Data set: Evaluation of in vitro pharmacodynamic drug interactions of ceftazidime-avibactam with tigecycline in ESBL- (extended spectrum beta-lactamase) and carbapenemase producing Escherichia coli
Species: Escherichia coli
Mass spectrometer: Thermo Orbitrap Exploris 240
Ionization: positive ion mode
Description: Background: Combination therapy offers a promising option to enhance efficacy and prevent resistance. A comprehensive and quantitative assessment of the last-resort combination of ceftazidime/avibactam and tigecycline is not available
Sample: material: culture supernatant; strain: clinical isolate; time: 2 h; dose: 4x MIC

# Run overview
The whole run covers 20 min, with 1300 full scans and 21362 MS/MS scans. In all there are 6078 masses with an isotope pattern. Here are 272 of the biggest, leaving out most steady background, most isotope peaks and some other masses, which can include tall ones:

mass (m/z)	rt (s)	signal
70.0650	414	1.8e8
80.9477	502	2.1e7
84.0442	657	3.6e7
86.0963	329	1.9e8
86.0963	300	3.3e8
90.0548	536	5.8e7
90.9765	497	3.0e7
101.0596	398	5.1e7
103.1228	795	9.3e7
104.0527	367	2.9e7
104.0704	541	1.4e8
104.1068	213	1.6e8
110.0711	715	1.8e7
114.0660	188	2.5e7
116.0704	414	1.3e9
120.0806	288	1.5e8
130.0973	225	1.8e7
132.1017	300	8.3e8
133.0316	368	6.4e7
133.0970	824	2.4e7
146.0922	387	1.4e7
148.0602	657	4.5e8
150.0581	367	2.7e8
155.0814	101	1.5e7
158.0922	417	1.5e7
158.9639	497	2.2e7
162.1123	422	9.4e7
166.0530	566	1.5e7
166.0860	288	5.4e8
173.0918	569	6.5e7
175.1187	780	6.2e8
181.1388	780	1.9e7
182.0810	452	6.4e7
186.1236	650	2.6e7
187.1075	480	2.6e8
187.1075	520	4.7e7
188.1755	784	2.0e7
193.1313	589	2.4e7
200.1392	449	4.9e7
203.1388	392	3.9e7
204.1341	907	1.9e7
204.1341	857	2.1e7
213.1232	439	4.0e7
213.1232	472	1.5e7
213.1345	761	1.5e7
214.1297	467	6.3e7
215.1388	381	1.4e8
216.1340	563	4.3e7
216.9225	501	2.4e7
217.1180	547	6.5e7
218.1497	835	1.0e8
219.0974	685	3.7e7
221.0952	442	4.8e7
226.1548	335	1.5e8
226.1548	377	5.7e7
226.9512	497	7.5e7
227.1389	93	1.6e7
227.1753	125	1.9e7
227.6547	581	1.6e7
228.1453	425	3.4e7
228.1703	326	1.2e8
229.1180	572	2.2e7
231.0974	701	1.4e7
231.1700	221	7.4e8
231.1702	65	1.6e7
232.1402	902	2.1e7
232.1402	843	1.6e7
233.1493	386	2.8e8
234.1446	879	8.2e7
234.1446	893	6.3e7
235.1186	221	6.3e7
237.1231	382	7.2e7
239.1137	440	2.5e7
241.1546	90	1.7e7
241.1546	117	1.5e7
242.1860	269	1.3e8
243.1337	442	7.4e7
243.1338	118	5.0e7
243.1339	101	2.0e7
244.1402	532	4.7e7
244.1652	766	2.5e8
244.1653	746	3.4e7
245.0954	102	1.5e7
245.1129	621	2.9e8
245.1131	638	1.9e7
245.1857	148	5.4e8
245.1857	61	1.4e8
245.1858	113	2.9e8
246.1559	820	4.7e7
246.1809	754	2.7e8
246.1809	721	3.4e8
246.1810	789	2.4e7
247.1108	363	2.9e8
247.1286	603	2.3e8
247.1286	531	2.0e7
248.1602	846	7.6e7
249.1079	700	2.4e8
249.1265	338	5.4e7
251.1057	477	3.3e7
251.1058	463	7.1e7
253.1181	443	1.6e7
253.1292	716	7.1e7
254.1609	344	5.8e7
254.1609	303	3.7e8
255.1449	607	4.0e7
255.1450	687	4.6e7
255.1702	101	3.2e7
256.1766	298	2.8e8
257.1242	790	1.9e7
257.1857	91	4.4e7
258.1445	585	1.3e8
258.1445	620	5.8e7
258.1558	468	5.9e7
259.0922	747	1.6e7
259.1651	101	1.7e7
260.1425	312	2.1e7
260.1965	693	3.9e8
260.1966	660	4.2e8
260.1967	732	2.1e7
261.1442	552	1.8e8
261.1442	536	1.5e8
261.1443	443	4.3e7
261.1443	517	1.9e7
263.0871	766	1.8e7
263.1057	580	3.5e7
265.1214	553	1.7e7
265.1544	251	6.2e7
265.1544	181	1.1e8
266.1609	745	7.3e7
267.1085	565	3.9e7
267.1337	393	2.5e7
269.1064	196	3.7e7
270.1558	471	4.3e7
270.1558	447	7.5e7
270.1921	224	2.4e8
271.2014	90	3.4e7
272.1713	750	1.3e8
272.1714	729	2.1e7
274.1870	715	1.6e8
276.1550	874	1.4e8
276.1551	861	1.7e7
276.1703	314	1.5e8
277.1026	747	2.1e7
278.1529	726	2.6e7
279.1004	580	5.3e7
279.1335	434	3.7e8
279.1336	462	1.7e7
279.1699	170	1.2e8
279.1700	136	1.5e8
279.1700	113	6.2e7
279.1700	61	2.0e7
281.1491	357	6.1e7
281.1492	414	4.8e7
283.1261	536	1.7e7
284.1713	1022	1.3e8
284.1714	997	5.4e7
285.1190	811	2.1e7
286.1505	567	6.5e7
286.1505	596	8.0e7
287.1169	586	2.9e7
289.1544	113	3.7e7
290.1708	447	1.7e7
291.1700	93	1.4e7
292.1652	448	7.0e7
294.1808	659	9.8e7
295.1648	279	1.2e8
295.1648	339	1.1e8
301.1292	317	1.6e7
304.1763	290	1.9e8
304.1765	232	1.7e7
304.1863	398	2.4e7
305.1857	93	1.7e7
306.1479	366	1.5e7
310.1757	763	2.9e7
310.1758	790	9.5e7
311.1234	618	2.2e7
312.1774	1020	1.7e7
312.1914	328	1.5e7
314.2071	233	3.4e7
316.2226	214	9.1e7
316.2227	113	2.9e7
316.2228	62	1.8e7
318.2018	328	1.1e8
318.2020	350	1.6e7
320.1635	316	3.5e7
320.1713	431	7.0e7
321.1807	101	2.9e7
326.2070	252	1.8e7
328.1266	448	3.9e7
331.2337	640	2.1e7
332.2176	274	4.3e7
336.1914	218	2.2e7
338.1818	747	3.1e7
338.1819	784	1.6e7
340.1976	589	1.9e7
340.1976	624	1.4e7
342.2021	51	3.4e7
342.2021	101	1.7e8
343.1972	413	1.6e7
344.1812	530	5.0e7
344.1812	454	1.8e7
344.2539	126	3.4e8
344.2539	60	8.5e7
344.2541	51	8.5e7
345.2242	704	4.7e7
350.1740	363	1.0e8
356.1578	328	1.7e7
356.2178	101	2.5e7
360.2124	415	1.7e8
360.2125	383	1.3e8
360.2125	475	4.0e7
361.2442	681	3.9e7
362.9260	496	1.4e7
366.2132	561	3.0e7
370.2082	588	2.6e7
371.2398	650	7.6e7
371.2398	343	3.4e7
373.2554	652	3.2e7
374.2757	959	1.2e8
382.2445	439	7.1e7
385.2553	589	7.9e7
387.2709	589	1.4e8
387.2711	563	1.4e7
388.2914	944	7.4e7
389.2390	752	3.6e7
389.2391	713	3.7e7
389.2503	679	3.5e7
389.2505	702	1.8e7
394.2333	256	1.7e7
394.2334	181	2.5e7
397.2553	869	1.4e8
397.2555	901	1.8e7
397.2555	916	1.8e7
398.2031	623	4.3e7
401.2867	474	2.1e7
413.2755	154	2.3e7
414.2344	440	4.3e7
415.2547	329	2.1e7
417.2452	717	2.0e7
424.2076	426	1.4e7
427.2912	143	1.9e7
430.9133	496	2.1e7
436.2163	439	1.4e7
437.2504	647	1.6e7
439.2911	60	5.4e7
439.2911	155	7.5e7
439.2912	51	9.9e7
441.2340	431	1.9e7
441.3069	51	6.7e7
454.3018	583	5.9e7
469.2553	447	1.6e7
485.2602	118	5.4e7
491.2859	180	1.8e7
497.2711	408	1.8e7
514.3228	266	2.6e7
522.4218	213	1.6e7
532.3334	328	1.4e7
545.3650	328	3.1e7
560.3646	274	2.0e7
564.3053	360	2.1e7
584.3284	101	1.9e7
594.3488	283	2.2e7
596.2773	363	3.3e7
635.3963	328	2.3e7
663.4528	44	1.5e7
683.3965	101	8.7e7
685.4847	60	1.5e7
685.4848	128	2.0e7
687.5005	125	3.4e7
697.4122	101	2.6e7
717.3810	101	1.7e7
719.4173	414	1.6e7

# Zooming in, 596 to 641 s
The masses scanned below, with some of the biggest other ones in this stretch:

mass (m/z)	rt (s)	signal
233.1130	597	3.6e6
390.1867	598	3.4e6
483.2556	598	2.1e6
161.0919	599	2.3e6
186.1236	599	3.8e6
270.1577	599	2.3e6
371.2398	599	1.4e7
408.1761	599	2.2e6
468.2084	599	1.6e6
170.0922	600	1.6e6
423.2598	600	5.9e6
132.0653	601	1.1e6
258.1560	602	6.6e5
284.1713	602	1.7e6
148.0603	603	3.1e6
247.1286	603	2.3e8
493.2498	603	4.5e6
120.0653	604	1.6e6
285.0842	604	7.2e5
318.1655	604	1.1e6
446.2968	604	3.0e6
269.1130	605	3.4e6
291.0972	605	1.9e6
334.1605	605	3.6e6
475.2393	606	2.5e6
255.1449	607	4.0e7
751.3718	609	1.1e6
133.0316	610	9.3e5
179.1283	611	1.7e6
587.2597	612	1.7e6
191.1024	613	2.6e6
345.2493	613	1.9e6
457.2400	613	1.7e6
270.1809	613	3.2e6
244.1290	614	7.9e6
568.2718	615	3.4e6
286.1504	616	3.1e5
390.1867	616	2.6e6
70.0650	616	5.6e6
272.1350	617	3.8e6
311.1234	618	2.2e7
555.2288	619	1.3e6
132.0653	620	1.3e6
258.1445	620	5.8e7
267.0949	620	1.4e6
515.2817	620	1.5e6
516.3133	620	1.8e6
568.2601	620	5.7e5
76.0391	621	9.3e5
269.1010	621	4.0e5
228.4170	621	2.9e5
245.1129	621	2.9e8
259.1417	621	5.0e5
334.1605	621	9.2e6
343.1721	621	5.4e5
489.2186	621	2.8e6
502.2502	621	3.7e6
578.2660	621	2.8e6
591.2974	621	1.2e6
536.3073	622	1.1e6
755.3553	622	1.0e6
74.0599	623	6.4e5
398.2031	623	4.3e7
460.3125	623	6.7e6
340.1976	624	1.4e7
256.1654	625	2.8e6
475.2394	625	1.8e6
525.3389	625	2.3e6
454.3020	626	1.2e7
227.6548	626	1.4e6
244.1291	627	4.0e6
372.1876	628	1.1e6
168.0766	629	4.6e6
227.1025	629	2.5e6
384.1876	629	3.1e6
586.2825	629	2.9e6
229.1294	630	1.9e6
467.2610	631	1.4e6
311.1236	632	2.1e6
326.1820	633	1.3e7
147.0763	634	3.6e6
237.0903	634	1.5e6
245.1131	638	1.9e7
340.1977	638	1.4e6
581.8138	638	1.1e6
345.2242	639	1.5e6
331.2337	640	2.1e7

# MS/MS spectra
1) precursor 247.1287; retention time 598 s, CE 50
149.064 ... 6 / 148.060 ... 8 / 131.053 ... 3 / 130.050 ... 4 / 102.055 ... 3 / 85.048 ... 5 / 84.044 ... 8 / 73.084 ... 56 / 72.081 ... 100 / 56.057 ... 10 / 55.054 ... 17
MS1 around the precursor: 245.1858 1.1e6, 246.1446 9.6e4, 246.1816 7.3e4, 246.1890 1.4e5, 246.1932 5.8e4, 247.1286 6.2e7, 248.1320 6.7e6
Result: Tentatively Val-Glu, CC(C)C(N)C(=O)NC(CCC(=O)O)C(=O)O or a related isomer (C10H18N2O5, [M+H]+). Confidence 0.54. Likely class: Carboxylic acids and derivatives.
Structure candidates for C10H18N2O5 [M+H]+, most likely first: Val-Glu, CC(C)C(N)C(=O)NC(CCC(=O)O)C(=O)O: 38%; other: 62%
Fragment ions: 55.054 = C4H7+; 72.081 = C4H10N+; 84.044 = C4H6NO+; 148.060 = C5H10NO4+

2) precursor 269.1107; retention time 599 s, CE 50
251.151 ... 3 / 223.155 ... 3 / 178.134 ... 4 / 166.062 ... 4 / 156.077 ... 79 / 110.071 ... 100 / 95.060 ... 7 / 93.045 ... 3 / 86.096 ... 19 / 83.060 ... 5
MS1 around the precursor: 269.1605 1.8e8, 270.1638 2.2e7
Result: Composition C10H18N2NaO5+; not identified further. Another ion of the same compound would help confirm this. The spectrum may be mixed.

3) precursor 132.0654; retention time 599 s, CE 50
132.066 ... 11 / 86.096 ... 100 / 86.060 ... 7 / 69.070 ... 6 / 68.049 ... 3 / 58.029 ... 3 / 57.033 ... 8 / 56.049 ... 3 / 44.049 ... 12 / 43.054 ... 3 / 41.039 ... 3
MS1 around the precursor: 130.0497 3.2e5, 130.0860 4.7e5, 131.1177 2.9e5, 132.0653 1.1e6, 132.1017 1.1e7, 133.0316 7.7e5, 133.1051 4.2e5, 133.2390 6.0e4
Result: Composition C5H10NO3+; not identified further. Some main peaks are unassigned, so the spectrum may be mixed. The spectrum may be mixed.

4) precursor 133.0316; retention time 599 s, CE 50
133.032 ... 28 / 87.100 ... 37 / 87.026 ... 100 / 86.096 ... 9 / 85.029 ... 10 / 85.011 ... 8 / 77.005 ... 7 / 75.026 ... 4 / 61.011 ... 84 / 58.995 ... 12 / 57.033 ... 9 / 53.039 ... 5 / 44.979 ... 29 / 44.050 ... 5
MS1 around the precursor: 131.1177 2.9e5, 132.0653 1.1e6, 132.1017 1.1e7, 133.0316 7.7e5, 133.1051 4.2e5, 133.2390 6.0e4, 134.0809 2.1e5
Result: C5H9O2S+; most likely C5H8O2S as [M+H]+. No structure assigned. Confidence 0.73.
Structure candidates for C5H8O2S [M+H]+, most likely first: 3-methylsulfanyloxolan-2-one, CSC1CCOC1=O: 19%; other: 81%
Fragment ions: 44.979 = CHS+; 53.039 = C4H5+; 57.033 = C3H5O+; 58.995 = C2H3S+; 61.011 = C2H5S+; 75.026 = C3H7S+; 77.005 = C2H5OS+; 85.011 = C4H5S+; 85.029 = C4H5O2+; 87.026 = C4H7S+; 133.032 = precursor

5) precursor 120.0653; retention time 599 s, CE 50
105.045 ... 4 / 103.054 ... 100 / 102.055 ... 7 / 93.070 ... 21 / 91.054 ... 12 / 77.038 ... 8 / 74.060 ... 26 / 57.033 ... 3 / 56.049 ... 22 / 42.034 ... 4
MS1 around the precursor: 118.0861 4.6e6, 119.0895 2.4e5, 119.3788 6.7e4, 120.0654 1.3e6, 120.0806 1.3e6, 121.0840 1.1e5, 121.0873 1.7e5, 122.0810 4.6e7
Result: Composition C4H10NO3+; not identified further.

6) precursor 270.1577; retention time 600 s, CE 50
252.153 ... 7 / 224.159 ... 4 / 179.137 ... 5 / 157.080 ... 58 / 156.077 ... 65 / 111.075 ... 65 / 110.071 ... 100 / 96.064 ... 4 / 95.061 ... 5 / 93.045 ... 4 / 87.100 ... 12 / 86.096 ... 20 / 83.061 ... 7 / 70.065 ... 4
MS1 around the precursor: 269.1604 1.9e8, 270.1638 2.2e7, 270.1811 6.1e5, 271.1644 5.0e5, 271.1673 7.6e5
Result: Small ions: 156.077 C6H10N3O2+, 110.071 C5H8N3+, 95.061 C5H7N2+, 86.096 C5H12N+, 83.061 C4H7N2+. The spectrum may be mixed.

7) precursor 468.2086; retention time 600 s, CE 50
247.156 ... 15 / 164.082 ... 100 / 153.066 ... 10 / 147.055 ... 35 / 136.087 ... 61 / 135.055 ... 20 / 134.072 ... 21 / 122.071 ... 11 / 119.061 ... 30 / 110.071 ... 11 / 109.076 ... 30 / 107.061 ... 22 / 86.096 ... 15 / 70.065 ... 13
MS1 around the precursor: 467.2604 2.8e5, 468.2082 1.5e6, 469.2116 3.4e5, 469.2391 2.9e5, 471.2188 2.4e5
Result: Tentative formulas, best first: C20H30N5O8+ 0.56. Top candidate: [M+H]+ of C20H29N5O8. Under C20H30N5O8+: assigned product ions: 247.156 C13H19N4O+, 164.082 C8H10N3O+, 153.066 C7H9N2O2+, 147.055 C8H7N2O+, 136.087 C7H10N3+, 135.055 C7H7N2O+, 134.072 C7H8N3+, 122.071 C6H8N3+, 119.061 C7H7N2+, 110.071 C5H8N3+, 109.076 C6H9N2+, 107.061 C6H7N2+, 86.096 C5H12N+, 70.065 C4H8N+.

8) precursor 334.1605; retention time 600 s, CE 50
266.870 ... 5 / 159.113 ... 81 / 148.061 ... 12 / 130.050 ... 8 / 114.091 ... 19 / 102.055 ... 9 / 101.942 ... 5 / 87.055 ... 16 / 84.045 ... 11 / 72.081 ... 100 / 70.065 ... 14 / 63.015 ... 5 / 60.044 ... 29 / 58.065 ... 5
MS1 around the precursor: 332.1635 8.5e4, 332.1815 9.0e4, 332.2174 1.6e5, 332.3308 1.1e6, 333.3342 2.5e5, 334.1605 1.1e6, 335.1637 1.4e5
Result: Tentatively Ser-Val-Glu, CC(C)C(NC(=O)C(N)CO)C(=O)NC(CCC(=O)O)C(=O)O or a related isomer (C13H23N3O7, [M+H]+). Confidence 0.58. Likely class: Polypeptides.
Fragment ions: 58.065 = C3H8N+; 60.044 = C2H6NO+; 70.065 = C4H8N+; 72.081 = C4H10N+; 84.045 = C4H6NO+; 87.055 = C3H7N2O+; 102.055 = C4H8NO2+; 114.091 = C6H12NO+; 130.050 = C5H8NO3+; 148.061 = C5H10NO4+; 159.113 = C7H15N2O2+

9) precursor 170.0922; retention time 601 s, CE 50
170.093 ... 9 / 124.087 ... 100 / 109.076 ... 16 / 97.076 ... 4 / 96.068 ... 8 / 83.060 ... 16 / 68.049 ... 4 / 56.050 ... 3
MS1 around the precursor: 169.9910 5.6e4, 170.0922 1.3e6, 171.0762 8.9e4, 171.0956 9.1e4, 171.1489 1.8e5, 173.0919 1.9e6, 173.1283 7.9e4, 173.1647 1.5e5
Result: [M+H]+, C7H11N3O2, Cn1cnc(CC(N)C(=O)O)c1, 1-Methyl-L-histidine [level 2] Alternative with the same formula: alpha-Methylhistidine (CC(N)(Cc1c[nH]cn1)C(=O)O).
Fragment ions: 68.049 = C4H6N+; 83.060 = C4H7N2+; 97.076 = C5H9N2+; 109.076 = C6H9N2+; 124.087 = C6H10N3+; 170.093 = precursor

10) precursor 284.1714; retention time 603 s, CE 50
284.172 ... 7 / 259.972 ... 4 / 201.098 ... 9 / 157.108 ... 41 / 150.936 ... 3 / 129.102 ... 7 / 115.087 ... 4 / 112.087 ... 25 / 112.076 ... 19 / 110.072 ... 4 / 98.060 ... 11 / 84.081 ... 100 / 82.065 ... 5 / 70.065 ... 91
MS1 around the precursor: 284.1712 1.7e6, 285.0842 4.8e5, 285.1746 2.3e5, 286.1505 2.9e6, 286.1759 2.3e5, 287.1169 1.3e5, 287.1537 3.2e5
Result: Composition C12H22N5O3+; not identified further. Confidence 0.99. Likely class: Carboxylic acids and derivatives.
Fragment ions: 70.065 = C4H8N+; 82.065 = C5H8N+; 84.081 = C5H10N+; 98.060 = C5H8NO+; 112.076 = C6H10NO+; 112.087 = C5H10N3+; 129.102 = C6H13N2O+; 157.108 = C6H13N4O+; 201.098 = C7H13N4O3+; 284.172 = precursor

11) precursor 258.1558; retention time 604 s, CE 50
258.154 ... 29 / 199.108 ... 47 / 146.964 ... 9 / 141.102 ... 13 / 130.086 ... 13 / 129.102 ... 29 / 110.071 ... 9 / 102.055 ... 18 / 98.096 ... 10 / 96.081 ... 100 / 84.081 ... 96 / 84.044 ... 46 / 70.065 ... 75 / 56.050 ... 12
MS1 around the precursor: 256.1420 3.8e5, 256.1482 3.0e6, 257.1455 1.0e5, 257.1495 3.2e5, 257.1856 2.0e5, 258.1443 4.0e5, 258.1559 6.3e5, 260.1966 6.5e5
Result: Best ion formula, uncertain: C10H20N5O3+. Confidence 0.83. Likely class: Carboxylic acids and derivatives.
Fragment ions: 56.050 = C3H6N+; 70.065 = C4H8N+; 84.044 = C4H6NO+; 84.081 = C5H10N+; 96.081 = C6H10N+; 98.096 = C6H12N+; 102.055 = C4H8NO2+; 110.071 = C5H8N3+; 129.102 = C6H13N2O+; 130.086 = C6H12NO2+; 141.102 = C7H13N2O+; 199.108 = C9H15N2O3+; 258.154 = precursor

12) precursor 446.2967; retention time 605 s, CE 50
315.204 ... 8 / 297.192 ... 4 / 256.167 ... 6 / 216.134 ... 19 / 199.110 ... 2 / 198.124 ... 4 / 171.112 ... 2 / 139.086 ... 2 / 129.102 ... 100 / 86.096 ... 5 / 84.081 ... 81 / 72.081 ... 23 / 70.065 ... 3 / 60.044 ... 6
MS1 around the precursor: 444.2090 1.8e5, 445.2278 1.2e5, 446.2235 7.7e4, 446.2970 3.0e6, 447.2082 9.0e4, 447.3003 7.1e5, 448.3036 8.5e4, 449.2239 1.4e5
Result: C20H40N5O6+; most likely C20H39N5O6 as [M+H]+. No structure assigned. Confidence 0.99.
Fragment ions: 60.044 = C2H6NO+; 72.081 = C4H10N+; 84.081 = C5H10N+; 86.096 = C5H12N+; 129.102 = C6H13N2O+; 216.134 = C9H18N3O3+; 297.192 = C14H25N4O3+

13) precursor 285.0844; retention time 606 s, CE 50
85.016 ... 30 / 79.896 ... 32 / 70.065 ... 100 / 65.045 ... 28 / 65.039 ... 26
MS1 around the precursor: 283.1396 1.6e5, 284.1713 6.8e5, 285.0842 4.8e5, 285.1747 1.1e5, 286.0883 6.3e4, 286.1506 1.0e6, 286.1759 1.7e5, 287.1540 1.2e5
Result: Comes out with scan 1, and together they fit one molecule, C10H18N2O5, as [M+H]+ there and [M+K]+ here. That would make the ion C10H18KN2O5+.
Fragment ions: 65.039 = C5H5+; 70.065 = C4H8N+

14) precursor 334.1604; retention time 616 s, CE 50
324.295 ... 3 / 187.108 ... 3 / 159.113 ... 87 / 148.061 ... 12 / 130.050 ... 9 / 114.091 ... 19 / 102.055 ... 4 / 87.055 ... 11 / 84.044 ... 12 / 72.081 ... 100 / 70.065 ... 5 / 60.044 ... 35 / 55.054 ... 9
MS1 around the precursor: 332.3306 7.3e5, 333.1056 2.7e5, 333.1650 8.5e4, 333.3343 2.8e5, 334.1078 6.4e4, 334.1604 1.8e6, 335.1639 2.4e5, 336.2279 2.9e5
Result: Tentatively Ser-Val-Glu, CC(C)C(NC(=O)C(N)CO)C(=O)NC(CCC(=O)O)C(=O)O or a related isomer (C13H23N3O7, [M+H]+). Confidence 0.58. Likely class: Polypeptides.
Fragment ions: 55.054 = C4H7+; 60.044 = C2H6NO+; 70.065 = C4H8N+; 72.081 = C4H10N+; 84.044 = C4H6NO+; 87.055 = C3H7N2O+; 114.091 = C6H12NO+; 130.050 = C5H8NO3+; 148.061 = C5H10NO4+; 159.113 = C7H15N2O2+

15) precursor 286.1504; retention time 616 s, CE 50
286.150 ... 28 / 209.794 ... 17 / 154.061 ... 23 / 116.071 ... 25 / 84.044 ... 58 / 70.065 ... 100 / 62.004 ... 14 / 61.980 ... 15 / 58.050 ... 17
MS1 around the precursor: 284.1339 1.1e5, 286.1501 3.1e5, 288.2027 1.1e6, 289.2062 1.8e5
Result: C11H20N5O4+; most likely C11H19N5O4 as [M+H]+. No structure assigned. Confidence 0.74. Likely class: Carboxylic acids and derivatives.
Fragment ions: 70.065 = C4H8N+; 84.044 = C4H6NO+; 116.071 = C5H10NO2+; 154.061 = C6H8N3O2+; 286.150 = precursor

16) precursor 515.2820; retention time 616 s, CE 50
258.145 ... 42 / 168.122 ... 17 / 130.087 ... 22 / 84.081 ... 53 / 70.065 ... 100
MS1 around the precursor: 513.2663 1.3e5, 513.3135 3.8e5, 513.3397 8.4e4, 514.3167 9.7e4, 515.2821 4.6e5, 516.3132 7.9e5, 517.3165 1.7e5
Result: Small ions: 84.081 C5H10N+, 70.065 C4H8N+.

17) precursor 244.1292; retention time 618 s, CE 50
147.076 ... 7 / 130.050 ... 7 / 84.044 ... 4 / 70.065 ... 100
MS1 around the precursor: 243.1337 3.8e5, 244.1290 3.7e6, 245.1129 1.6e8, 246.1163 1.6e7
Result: [M+H]+ of C10H17N3O4; probably Pro-Gln, NC(=O)CCC(NC(=O)C1CCCN1)C(=O)O or a near isomer. Confidence 0.82. Likely class: Carboxylic acids and derivatives.
Fragment ions: 70.065 = C4H8N+; 84.044 = C4H6NO+; 130.050 = C5H8NO3+; 147.076 = C5H11N2O3+

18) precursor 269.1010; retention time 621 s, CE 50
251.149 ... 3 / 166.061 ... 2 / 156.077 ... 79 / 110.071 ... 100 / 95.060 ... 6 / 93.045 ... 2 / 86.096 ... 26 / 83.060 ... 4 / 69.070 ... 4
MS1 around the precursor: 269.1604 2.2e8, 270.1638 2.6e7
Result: Small ions: 156.077 C6H10N3O2+, 110.071 C5H8N3+, 95.060 C5H7N2+, 86.096 C5H12N+. The spectrum may be mixed.

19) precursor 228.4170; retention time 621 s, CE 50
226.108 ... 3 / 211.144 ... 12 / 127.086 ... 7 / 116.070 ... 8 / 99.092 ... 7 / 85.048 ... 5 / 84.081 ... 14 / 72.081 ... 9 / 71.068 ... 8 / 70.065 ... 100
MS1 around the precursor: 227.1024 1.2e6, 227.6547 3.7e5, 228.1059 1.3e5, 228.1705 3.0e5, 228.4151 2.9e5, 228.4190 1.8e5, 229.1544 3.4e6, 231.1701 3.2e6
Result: Unknown. The spectrum may be mixed.

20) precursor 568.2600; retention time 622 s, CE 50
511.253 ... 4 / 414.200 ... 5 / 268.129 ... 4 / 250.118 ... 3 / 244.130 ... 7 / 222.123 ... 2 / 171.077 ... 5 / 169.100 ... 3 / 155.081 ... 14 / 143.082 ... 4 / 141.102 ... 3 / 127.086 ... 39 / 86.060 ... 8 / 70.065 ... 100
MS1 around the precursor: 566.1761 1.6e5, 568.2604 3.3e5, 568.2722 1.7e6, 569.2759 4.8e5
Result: Small ions: 171.077 C7H11N2O3+, 155.081 C7H11N2O2+, 127.086 C6H11N2O+, 86.060 C4H8NO+, 70.065 C4H8N+. The spectrum may be mixed.

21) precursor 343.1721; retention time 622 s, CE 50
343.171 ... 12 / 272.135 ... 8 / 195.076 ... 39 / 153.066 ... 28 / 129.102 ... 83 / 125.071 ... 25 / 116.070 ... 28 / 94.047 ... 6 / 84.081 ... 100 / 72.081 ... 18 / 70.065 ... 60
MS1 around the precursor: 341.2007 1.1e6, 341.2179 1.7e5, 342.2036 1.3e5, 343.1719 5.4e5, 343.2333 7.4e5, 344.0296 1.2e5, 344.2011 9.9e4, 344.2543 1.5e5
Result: Best ion formula, uncertain: C13H23N6O5+. This spectrum alone may not be enough to confirm it. Confidence 0.77. The spectrum may be mixed.
Fragment ions: 70.065 = C4H8N+; 72.081 = C4H10N+; 84.081 = C5H10N+; 116.070 = C5H10NO2+; 125.071 = C6H9N2O+; 129.102 = C6H13N2O+; 153.066 = C7H9N2O2+; 195.076 = C9H11N2O3+; 272.135 = C10H18N5O4+; 343.171 = precursor

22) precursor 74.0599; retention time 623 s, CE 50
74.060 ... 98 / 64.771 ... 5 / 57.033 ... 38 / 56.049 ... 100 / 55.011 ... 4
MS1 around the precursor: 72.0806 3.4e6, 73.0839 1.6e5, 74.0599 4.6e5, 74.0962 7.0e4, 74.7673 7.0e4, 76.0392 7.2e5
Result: C3H8NO+; most likely C3H7NO as [M+H]+. No structure assigned. Confidence 0.76.
Structure candidates for C3H7NO [M+H]+, most likely first: 2-aminoprop-2-en-1-ol, C=C(N)CO: 28%; Propanamide, CCC(N)=O: 12%; N-Methylacetamide, CNC(C)=O: 10%; other: 50%
Fragment ions: 56.049 = C3H6N+; 57.033 = C3H5O+; 74.060 = precursor

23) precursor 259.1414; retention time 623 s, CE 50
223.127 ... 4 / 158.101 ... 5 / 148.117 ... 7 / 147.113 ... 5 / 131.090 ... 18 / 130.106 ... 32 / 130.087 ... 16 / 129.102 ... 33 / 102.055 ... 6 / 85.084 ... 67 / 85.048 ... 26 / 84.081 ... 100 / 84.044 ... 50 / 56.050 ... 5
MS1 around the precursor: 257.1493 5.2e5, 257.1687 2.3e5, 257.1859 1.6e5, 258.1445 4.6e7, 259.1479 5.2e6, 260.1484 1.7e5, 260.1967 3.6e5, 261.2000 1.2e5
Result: Small ions: 147.113 C6H15N2O2+, 129.102 C6H13N2O+, 102.055 C4H8NO2+, 84.081 C5H10N+, 84.044 C4H6NO+, 56.050 C3H6N+. The spectrum may be mixed.

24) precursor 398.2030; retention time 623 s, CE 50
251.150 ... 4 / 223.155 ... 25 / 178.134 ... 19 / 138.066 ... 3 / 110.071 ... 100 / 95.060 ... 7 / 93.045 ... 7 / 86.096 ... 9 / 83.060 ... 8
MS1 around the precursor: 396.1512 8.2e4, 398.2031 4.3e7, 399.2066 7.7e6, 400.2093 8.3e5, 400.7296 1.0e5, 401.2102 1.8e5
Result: Tentatively CCC(C)C(NC(=O)C(N)Cc1cnc[nH]1)C(=O)NC(CCC(=O)O)C(=O)O or a related isomer (C17H27N5O6, [M+H]+). Confidence 0.52. Likely class: Polypeptides.
Structure candidates for C17H27N5O6 [M+H]+, most likely first: CCC(C)C(NC(=O)C(N)Cc1cnc[nH]1)C(=O)NC(CCC(=O)O)C(=O)O: 40%; CC(C)CC(NC(=O)C(N)Cc1cnc[nH]1)C(=O)NC(CCC(=O)O)C(=O)O: 8%; other: 52%
Fragment ions: 83.060 = C4H7N2+; 86.096 = C5H12N+; 93.045 = C5H5N2+; 95.060 = C5H7N2+; 110.071 = C5H8N3+; 178.134 = C10H16N3+; 223.155 = C11H19N4O+; 251.150 = C12H19N4O2+

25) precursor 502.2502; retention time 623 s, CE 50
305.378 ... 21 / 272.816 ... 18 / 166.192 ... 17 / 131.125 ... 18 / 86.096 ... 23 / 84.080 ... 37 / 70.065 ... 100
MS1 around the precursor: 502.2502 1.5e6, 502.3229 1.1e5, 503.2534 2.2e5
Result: C21H36N5O9+; most likely C21H35N5O9 as [M+H]+. No structure assigned. Confidence 0.92. Likely class: Polypeptides. This scan alone may not settle the call.
Fragment ions: 70.065 = C4H8N+; 84.080 = C5H10N+; 86.096 = C5H12N+

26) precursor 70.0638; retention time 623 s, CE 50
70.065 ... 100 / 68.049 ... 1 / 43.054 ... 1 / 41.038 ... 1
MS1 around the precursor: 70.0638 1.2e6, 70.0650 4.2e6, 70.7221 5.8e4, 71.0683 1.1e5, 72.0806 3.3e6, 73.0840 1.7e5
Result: Best ion formula, uncertain: C4H8N+. Confidence 0.88.
Fragment ions: 41.038 = C3H5+; 43.054 = C3H7+; 70.065 = precursor

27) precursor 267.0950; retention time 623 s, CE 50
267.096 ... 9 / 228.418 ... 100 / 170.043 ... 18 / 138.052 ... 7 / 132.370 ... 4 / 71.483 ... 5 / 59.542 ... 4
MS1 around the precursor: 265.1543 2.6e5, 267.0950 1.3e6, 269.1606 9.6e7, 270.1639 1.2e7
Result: Best ion formula, uncertain: C10H16N2NaO5+. This scan alone may not settle the call. Some main peaks are unassigned, so the spectrum may be mixed.

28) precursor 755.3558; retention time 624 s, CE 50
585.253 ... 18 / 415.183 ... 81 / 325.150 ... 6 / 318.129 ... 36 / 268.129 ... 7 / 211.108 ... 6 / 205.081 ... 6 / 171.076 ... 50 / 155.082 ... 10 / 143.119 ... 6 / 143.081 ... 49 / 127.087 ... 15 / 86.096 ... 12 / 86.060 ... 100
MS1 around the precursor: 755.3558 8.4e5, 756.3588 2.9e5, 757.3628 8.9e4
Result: Small ions: 171.076 C7H11N2O3+, 155.082 C7H11N2O2+, 143.081 C6H11N2O2+, 86.096 C5H12N+, 86.060 C4H8NO+.

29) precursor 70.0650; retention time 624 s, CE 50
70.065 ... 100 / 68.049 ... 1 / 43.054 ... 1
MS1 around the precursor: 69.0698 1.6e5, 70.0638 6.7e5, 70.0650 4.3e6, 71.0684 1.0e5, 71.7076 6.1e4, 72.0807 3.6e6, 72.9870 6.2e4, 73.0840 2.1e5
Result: Composition C4H8N+; not identified further. May be an in-source fragment. Confidence 0.99.
Fragment ions: 43.054 = C3H7+; 70.065 = precursor

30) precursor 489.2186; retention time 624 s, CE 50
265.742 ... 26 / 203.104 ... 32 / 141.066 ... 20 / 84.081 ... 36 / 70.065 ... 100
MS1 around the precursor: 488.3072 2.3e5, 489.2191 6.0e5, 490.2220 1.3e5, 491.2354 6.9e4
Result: C20H33N4O10+; most likely C10H16N2O5 as [2M+H]+. No structure assigned. Confidence 0.87. Likely class: Carboxylic acids and derivatives. Another ion of the same compound would help confirm this.
Fragment ions: 70.065 = C4H8N+; 84.081 = C5H10N+; 141.066 = C6H9N2O2+

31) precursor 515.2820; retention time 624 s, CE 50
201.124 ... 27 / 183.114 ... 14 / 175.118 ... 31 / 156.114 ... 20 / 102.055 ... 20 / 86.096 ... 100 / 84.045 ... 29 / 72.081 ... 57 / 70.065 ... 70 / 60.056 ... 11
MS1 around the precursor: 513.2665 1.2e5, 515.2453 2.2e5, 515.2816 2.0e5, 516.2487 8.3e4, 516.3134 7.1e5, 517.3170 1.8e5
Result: Small ions: 102.055 C4H8NO2+, 86.096 C5H12N+, 84.045 C4H6NO+, 72.081 C4H10N+, 70.065 C4H8N+. The spectrum may be mixed.

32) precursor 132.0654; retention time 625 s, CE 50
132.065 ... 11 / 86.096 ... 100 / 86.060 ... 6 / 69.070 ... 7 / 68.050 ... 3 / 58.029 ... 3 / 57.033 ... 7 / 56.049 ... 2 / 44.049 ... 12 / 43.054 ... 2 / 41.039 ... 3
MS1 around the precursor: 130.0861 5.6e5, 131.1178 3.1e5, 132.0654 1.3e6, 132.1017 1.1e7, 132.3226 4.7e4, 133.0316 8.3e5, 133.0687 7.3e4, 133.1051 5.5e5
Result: Composition C5H10NO3+; not identified further. Some main peaks are unassigned, so the spectrum may be mixed. The spectrum may be mixed.

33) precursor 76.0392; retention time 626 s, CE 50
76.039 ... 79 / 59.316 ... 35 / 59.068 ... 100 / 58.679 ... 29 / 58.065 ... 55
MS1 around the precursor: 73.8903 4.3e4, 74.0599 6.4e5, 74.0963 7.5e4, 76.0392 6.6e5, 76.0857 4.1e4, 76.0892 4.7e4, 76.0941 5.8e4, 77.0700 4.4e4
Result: Best ion formula, uncertain: C2H6NO2+. Some main peaks are unassigned, so the spectrum may be mixed.

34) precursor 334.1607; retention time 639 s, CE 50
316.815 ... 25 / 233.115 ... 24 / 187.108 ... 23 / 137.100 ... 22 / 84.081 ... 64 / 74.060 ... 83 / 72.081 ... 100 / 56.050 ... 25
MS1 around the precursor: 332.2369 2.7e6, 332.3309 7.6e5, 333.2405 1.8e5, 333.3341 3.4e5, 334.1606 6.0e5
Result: C13H24N3O7+; most likely C13H23N3O7 as [M+H]+. No structure assigned. Confidence 0.96. Likely class: Carboxylic acids and derivatives.
Structure candidates for C13H23N3O7 [M+H]+, most likely first: Thr-Asp-Val, CC(C)C(NC(=O)C(CC(=O)O)NC(=O)C(N)C(C)O)C(=O)O: 41%; Thr-Val-Asp, CC(C)C(NC(=O)C(N)C(C)O)C(=O)NC(CC(=O)O)C(=O)O: 6%; other: 53%
Fragment ions: 56.050 = C3H6N+; 72.081 = C4H10N+; 74.060 = C3H8NO+; 84.081 = C5H10N+; 187.108 = C8H15N2O3+; 233.115 = C12H15N3O2+•

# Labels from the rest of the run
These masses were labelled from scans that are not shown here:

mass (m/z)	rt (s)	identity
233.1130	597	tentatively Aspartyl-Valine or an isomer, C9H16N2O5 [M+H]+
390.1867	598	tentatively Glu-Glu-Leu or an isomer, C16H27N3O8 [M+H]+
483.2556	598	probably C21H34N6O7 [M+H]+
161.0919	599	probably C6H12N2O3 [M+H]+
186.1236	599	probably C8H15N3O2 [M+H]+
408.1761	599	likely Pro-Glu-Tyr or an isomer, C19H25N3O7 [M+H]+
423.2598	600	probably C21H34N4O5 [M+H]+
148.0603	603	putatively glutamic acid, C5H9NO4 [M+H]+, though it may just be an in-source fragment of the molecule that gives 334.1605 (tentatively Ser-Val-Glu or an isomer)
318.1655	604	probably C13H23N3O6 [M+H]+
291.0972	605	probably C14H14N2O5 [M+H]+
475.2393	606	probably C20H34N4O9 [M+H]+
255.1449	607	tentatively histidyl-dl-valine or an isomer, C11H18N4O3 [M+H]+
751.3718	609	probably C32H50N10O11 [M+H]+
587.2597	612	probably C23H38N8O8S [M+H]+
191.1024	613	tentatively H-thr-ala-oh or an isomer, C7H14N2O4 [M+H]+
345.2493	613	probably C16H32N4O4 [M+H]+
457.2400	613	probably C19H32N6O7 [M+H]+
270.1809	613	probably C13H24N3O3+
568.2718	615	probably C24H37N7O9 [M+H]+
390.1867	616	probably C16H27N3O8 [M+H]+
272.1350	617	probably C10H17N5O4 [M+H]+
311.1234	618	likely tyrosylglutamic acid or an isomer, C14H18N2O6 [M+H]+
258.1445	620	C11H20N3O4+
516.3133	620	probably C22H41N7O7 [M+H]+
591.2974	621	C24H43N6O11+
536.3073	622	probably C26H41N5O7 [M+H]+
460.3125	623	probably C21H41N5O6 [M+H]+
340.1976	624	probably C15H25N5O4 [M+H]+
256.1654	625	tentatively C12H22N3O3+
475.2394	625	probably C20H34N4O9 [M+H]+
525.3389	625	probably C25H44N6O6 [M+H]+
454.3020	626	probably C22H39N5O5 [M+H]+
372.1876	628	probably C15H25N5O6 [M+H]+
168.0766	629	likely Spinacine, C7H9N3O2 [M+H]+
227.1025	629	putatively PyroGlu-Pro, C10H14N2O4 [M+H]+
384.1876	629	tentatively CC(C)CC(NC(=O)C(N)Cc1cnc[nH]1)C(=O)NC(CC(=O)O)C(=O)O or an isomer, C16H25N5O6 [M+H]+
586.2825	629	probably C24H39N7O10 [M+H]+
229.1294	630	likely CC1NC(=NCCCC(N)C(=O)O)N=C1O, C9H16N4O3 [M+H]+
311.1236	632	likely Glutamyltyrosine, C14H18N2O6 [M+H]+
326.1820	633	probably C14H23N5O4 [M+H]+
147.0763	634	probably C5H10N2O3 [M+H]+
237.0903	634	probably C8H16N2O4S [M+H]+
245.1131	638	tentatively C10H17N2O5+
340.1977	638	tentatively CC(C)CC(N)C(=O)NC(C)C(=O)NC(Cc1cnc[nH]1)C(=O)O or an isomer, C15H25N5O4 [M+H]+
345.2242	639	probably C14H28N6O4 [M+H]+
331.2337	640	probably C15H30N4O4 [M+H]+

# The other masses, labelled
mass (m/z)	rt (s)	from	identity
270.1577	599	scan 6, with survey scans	probably an isotope peak of 269.1605
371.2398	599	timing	probably [2M+H]+ of the molecule that gives 186.1236 (C8H15N3O2)
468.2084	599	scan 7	unknown
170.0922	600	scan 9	putatively 1-Methyl-L-histidine or an isomer, C7H11N3O2 [M+H]+
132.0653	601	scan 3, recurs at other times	probably C5H10NO3+ (the spectrum may be mixed) (perhaps background, or a peak's tail)
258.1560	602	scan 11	tentatively C10H20N5O3+
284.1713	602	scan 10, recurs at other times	C12H22N5O3+ (perhaps background, or a peak's tail)
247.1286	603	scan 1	tentatively Val-Glu or an isomer, C10H18N2O5 [M+H]+
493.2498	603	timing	probably [2M+H]+ of the molecule that gives 247.1286 (tentatively Val-Glu or an isomer)
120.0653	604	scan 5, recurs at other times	probably C4H10NO3+ (perhaps background, or a peak's tail)
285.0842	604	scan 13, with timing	probably [M+K]+ of the molecule that gives 247.1286 (tentatively Val-Glu or an isomer)
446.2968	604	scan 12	probably C20H39N5O6 [M+H]+
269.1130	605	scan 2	probably C10H18N2NaO5+ (the spectrum may be mixed)
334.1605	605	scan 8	tentatively Ser-Val-Glu or an isomer, C13H23N3O7 [M+H]+
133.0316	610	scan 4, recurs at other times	probably C5H8O2S [M+H]+ (perhaps background, or a peak's tail)
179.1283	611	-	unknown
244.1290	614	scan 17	likely Pro-Gln or an isomer, C10H17N3O4 [M+H]+
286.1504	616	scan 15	probably C11H19N5O4 [M+H]+
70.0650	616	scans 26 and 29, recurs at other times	tentatively C4H8N+ (perhaps background, or a peak's tail)
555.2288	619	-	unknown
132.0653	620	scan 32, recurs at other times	probably C5H10NO3+ (the spectrum may be mixed) (perhaps background, or a peak's tail)
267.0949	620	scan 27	tentatively C10H16N2NaO5+ (the spectrum may be mixed)
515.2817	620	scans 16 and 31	unknown
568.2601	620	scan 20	unknown
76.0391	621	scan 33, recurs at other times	tentatively C2H6NO2+ (the spectrum may be mixed) (perhaps background, or a peak's tail)
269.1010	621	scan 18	unknown
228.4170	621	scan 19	unknown
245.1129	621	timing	probably [M+H]+ of the molecule that gives 489.2186 (C10H16N2O5)
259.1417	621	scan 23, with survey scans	probably an isotope peak of 258.1445
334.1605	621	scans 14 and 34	tentatively Ser-Val-Glu or an isomer, C13H23N3O7 [M+H]+
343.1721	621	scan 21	tentatively C13H23N6O5+ (the spectrum may be mixed)
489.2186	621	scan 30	probably C10H16N2O5 [2M+H]+
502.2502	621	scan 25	probably C21H35N5O9 [M+H]+
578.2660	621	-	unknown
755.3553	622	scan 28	unknown
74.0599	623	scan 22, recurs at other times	probably C3H7NO [M+H]+ (perhaps background, or a peak's tail)
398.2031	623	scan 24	tentatively CCC(C)C(NC(=O)C(N)Cc1cnc[nH]1)C(=O)NC(CCC(=O)O)C(=O)O or an isomer, C17H27N5O6 [M+H]+
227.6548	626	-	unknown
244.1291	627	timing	probably [M+NH4]+ of the molecule that gives 227.1025 (putatively PyroGlu-Pro)
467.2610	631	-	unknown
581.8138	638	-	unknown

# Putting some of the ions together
- At 599 s, 2 masses probably come from one molecule, C8H15N3O2: 186.1236 [M+H]+ and 371.2398 [2M+H]+.
- At 603 s, 3 masses probably come from one molecule, tentatively Val-Glu or an isomer (C10H18N2O5): 247.1286 [M+H]+, 285.0842 [M+K]+ and 493.2498 [2M+H]+.
- At 621 s, 2 masses probably come from one molecule, C10H16N2O5: 489.2186 [2M+H]+ and 245.1129 [M+H]+.
- At 629 s, 2 masses probably come from one molecule, putatively PyroGlu-Pro (C10H14N2O4): 227.1025 [M+H]+ and 244.1291 [M+NH4]+.